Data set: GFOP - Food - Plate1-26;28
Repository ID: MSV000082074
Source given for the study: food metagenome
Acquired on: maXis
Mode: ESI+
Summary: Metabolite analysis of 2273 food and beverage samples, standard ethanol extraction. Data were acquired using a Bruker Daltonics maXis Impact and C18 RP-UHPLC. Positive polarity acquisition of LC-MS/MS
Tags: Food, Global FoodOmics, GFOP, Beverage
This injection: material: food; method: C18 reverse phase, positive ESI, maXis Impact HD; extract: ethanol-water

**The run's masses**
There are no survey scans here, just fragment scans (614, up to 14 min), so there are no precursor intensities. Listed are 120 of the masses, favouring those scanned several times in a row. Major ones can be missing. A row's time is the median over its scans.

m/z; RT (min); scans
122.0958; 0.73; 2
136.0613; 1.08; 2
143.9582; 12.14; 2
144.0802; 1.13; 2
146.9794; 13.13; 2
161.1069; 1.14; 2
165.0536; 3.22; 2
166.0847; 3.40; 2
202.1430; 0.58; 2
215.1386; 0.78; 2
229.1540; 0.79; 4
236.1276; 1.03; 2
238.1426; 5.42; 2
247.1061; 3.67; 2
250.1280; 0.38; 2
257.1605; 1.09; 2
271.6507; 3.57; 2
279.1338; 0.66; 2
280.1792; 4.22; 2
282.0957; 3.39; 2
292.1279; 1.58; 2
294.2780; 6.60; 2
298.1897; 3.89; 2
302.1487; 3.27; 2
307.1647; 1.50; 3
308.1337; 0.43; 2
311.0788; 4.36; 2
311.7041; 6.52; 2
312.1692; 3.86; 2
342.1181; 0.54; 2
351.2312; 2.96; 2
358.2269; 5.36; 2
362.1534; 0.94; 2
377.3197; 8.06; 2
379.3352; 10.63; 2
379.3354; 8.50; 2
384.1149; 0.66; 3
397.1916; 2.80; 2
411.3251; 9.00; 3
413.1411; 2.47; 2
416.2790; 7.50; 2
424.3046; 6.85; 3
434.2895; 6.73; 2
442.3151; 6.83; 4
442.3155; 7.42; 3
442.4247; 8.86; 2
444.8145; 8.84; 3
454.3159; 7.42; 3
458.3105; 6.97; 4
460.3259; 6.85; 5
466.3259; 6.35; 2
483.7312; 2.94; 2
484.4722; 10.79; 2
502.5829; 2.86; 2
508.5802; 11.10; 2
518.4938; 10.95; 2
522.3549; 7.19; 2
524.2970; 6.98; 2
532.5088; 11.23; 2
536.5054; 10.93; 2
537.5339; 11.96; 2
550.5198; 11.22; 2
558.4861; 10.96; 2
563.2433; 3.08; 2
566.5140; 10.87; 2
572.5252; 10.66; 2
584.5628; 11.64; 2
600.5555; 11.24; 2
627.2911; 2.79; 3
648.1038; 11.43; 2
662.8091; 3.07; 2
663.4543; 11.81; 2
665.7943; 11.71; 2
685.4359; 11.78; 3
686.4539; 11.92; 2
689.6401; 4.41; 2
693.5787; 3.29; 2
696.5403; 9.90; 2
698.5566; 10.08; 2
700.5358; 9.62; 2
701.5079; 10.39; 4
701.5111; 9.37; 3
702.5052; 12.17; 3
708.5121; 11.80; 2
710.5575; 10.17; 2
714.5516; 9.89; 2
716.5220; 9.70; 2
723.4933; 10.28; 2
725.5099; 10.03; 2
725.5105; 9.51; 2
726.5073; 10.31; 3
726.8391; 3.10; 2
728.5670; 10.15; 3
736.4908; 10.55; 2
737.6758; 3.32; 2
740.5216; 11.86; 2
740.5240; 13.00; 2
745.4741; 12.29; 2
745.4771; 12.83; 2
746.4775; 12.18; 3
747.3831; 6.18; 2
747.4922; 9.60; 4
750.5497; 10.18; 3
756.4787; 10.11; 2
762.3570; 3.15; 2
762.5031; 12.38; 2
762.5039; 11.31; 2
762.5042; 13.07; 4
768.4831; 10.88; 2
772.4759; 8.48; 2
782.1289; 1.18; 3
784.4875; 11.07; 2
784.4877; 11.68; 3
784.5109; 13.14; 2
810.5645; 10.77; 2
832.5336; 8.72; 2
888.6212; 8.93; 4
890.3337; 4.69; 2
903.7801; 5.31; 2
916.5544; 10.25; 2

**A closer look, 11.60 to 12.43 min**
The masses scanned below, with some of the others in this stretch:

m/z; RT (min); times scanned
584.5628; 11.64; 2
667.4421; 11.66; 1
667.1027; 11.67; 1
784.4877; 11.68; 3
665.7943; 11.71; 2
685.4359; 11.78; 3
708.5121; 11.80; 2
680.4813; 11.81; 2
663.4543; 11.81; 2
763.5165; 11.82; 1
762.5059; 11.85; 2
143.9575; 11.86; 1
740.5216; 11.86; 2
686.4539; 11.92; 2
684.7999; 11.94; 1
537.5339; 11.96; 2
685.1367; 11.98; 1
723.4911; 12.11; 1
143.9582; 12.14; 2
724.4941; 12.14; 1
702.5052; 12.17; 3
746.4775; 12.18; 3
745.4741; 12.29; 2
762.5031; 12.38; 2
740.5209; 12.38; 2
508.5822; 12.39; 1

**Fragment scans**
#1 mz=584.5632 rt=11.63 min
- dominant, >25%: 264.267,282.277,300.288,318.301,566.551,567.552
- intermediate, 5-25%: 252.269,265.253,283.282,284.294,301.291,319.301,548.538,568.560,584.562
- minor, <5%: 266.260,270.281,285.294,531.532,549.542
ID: The precursor loses H2O (water) to 566.551. C36H73NO4, [M+H]+: Cer 36:0;O3 or an isomer (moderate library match). Class: ceramide.

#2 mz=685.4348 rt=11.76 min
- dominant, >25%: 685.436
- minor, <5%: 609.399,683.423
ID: Ion formula C42H63NaO4P+; adduct and structure open. This ion alone may not settle the call.

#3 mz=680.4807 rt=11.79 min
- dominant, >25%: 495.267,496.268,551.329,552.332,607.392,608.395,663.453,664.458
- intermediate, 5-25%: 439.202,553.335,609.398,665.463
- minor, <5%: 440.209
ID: Losses from the precursor: NH3 to 663.453. Fragments: 607.392 C38H56O4P+, 551.329 C34H48O4P+. [M+NH4]+ of C42H63O4P, probably Tris(2,4-di-tert-butylphenyl)phosphate, CC(C)(C)c1ccc(OP(=O)(Oc2ccc(C(C)(C)C)cc2C(C)(C)C)Oc2ccc(C(C)(C)C)cc2C(C)(C)C)c(C(C)(C)C)c1. Class: Organic phosphoric acids and derivatives.
Structure candidates for C42H63O4P [M+NH4]+, most likely first: Tris(2,4-di-tert-butylphenyl)phosphate, CC(C)(C)c1ccc(OP(=O)(Oc2ccc(C(C)(C)C)cc2C(C)(C)C)Oc2ccc(C(C)(C)C)cc2C(C)(C)C)c(C(C)(C)C)c1, p=0.80; not listed, p=0.20

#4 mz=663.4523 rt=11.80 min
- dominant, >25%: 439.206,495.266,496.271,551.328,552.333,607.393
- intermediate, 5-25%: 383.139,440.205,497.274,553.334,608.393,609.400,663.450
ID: Comes out with scan 3, and the two masses fit one molecule, C42H63O4P, as [M+NH4]+ there and [M+H]+ here. The precursor loses C4H8 (butene) to 607.393. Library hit: Tris(2,4-di-tert-butylphenyl)phosphate; C42H63O4P; [M+H]+; CC(C)(C)c1ccc(OP(=O)(Oc2ccc(C(C)(C)C)cc2C(C)(C)C)Oc2ccc(C(C)(C)C)cc2C(C)(C)C)c(C(C)(C)C)c1. Class: Organic acids and derivatives / Organic phosphoric acids and derivatives.

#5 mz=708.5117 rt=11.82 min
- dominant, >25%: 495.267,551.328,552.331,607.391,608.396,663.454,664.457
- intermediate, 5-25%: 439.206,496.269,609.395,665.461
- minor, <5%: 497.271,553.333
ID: Losses from the precursor: C2H7N to 663.454. Ranked ion formulas (unconfirmed): C37H75NO9P+ 0.13. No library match.

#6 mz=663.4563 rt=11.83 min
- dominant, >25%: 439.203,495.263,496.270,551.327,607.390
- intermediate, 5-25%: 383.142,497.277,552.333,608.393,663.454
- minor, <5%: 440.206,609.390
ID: Comes out with scan 3, and the two masses fit one molecule, C42H63O4P, as [M+NH4]+ there and [M+H]+ here. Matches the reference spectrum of Tris(2,4-di-tert-butylphenyl)phosphate. Formula C42H63O4P, ion [M+H]+, structure CC(C)(C)c1ccc(OP(=O)(Oc2ccc(C(C)(C)C)cc2C(C)(C)C)Oc2ccc(C(C)(C)C)cc2C(C)(C)C)c(C(C)(C)C)c1. Class: Organic phosphoric acids and derivatives.

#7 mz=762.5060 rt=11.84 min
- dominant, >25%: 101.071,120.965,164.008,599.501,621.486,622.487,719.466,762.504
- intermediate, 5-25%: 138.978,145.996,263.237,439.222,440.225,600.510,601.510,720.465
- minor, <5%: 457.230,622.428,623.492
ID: Ion C41H74NNaO8P+, likely [M+Na]+ of C41H74NO8P; structure open. Class: Glycerophospholipids.

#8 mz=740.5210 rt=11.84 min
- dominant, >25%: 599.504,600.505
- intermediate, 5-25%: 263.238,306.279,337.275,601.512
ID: Comes out with scan 7, and the two masses fit one molecule, C41H74NO8P, as [M+Na]+ there and [M+H]+ here. Peaks explained: 599.504 C39H67O4+, 306.279 C20H36NO+, 263.238 C18H31O+. Lipid: PE 36:4 (C41H74NO8P, [M+H]+). Sum composition; the individual chains are not resolved.

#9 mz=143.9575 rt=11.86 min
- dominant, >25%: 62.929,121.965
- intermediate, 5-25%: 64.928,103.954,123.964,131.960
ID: Reads as inorganic or metal-containing ion.

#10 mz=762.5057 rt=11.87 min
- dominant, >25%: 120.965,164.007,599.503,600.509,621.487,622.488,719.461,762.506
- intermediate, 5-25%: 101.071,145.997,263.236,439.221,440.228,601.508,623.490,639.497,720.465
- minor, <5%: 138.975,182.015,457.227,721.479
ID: Appears at about the same time as scan 8, and together they fit one molecule, C41H74NO8P, as [M+H]+ there and [M+Na]+ here. That would make the ion C41H74NNaO8P+.

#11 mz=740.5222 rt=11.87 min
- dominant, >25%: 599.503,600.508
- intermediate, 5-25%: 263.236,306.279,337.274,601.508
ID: Appears at about the same time as scan 7, and the two masses fit one molecule, C41H74NO8P, as [M+Na]+ there and [M+H]+ here. Fragments: 599.503 C39H67O4+, 337.274 C21H37O3+. [M+H]+ of PE 36:4, C41H74NO8P (rule-based lipid annotation). Only the total of carbons and double bonds is known.

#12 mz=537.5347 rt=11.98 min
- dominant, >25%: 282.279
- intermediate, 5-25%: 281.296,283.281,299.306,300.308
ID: Fragment formulas: 299.306 C18H39N2O+, 282.279 C18H36NO+. Tentatively N-[2-(hexadecanoylamino)ethyl]hexadecanamide, CCCCCCCCCCCCCCCC(=O)NCCNC(=O)CCCCCCCCCCCCCCC or a related isomer (C34H68N2O2, [M+H]+). Class: Fatty Acyls.

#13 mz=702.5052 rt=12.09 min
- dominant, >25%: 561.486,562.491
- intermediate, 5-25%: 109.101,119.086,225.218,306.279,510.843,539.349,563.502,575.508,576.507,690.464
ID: Assigned ions: 561.486 C36H65O4+, 306.279 C20H36NO+, 225.218 C15H29O+, 109.101 C8H13+. [M+H]+ of PE 33:2, C38H72NO8P (rule-based lipid annotation).

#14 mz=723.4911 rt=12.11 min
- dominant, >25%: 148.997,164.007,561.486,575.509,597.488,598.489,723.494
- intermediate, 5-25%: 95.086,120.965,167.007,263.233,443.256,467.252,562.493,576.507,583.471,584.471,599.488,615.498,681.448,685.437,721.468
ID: Losses from the precursor: C3H6 to 681.448. Peaks explained: 681.448 C36H67NaO8P+, 467.252 C23H41NaO6P+, 148.997 C2H7NaO4P+. Tentatively CCCCCC=CCC=CCCCCCCCC(=O)OCC(COP(=O)(O)OCC)OC(=O)CCCCCCCCCCCCCCC or a related isomer (C39H73O8P, [M+Na]+). Class: Glycerophospholipids.

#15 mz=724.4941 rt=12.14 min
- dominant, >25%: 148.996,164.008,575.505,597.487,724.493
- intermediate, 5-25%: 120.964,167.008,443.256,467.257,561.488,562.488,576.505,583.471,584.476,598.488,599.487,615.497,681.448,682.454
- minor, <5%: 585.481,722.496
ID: Losses from the precursor: C2H8NO4P to 583.471. Best ion formula, uncertain: C38H72NNaO8P+.

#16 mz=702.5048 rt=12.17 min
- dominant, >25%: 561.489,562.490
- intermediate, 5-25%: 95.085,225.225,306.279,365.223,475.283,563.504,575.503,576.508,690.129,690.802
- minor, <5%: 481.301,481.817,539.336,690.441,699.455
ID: Peaks explained: 575.503 C37H67O4+, 563.504 C36H67O4+, 561.489 C36H65O4+. Fragments are those of a phosphatidylethanolamine. Mass fits PE 33:2, C38H72NO8P, as [M+H]+.

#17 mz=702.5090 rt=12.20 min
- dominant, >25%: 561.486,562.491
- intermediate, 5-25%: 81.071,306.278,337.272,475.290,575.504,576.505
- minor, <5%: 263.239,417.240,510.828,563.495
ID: Ion C38H73NO8P+, likely [M+H]+ of C38H72NO8P; structure open. Class: Glycerophospholipids.

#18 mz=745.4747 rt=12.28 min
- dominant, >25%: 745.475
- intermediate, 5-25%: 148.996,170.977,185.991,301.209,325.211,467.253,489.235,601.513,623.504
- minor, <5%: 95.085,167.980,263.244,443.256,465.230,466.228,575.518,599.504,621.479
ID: Ion C41H71NaO8P+, likely [M+Na]+ of C41H71O8P; structure open. This ion alone may not settle the call.

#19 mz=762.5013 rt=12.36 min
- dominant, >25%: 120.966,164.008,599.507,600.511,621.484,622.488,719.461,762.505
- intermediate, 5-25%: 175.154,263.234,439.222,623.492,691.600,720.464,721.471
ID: Assigned ions: 719.461 C39H69NaO8P+, 599.507 C39H67O4+. Ion C41H74NNaO8P+, likely [M+Na]+ of C41H74NO8P; structure open. Class: Glycerophospholipids.

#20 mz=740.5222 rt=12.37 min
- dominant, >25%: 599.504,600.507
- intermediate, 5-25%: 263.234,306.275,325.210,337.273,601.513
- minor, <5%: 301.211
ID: Appears at about the same time as scan 19, and together they fit one molecule, C41H74NO8P, as [M+Na]+ there and [M+H]+ here. Fragment formulas: 599.504 C39H67O4+, 337.273 C21H37O3+, 263.234 C18H31O+. PE 36:4, C41H74NO8P, [M+H]+; phosphatidylethanolamine by its class-specific fragments. Sum composition; the individual chains are not resolved.

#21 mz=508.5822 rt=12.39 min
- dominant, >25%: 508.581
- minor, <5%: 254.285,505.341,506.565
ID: Best ion formula, uncertain: C35H74N+. A better scan would help confirm this.

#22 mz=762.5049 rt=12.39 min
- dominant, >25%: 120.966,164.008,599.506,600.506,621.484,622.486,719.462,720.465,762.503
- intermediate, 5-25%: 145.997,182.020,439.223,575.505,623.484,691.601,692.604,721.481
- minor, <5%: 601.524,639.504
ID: Elutes with scan 20, and together they fit one molecule, C41H74NO8P, as [M+H]+ there and [M+Na]+ here. That would make the ion C41H74NNaO8P+.

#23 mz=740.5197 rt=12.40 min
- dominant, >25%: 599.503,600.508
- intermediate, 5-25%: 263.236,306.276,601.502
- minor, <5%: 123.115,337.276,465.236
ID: Appears at about the same time as scan 19, and the two masses fit one molecule, C41H74NO8P, as [M+Na]+ there and [M+H]+ here. Assigned product ions: 599.503 C39H67O4+, 263.236 C18H31O+. Lipid: PE 36:4 (C41H74NO8P, [M+H]+). Only the total of carbons and double bonds is known.

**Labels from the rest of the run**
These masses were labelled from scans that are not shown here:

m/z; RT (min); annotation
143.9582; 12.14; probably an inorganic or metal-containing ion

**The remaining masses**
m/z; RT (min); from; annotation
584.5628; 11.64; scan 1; tentatively Cer 36:0;O3 or an isomer, C36H73NO4 [M+H]+
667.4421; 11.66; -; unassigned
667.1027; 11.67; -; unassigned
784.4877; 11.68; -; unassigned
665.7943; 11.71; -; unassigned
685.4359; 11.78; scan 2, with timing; probably [M+Na]+ of the molecule that gives 663.4543 (putatively Tris(2,4-di-tert-butylphenyl)phosphate), usually a lab contaminant
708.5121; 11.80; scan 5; unassigned
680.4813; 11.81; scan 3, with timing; probably [M+NH4]+ of the molecule that gives 663.4543 (putatively Tris(2,4-di-tert-butylphenyl)phosphate), usually a lab contaminant
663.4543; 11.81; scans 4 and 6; putatively Tris(2,4-di-tert-butylphenyl)phosphate, C42H63O4P [M+H]+, usually a lab contaminant
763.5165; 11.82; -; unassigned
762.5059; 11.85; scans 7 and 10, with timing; probably [M+Na]+ of the molecule that gives 740.5216 (PE 36:4)
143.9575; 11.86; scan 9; probably an inorganic or metal-containing ion
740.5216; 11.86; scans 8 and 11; PE 36:4, C41H74NO8P [M+H]+
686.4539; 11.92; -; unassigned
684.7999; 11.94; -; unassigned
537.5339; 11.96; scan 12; tentatively N-[2-(hexadecanoylamino)ethyl]hexadecanamide or an isomer, C34H68N2O2 [M+H]+, usually a lab contaminant
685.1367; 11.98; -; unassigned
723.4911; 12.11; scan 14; tentatively CCCCCC=CCC=CCCCCCCCC(=O)OCC(COP(=O)(O)OCC)OC(=O)CCCCCCCCCCCCCCC or an isomer, C39H73O8P [M+Na]+
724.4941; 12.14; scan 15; tentatively C38H72NNaO8P+
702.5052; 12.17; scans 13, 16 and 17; PE 33:2, C38H72NO8P [M+H]+
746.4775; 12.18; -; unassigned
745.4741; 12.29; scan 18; probably C41H71O8P [M+Na]+
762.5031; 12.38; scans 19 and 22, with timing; probably [M+Na]+ of the molecule that gives 740.5209 (PE 36:4)
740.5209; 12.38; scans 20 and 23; PE 36:4, C41H74NO8P [M+H]+
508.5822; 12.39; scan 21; tentatively C35H74N+

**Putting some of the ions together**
- At 11.81 min, 3 masses probably come from one molecule, putatively Tris(2,4-di-tert-butylphenyl)phosphate (C42H63O4P), usually a lab contaminant: 663.4543 [M+H]+, 685.4359 [M+Na]+ and 680.4813 [M+NH4]+.
- At 11.86 min, 2 masses probably come from one molecule, PE 36:4 (C41H74NO8P): 740.5216 [M+H]+ and 762.5059 [M+Na]+.
- At 12.38 min, 2 masses probably come from one molecule, PE 36:4 (C41H74NO8P): 740.5209 [M+H]+ and 762.5031 [M+Na]+.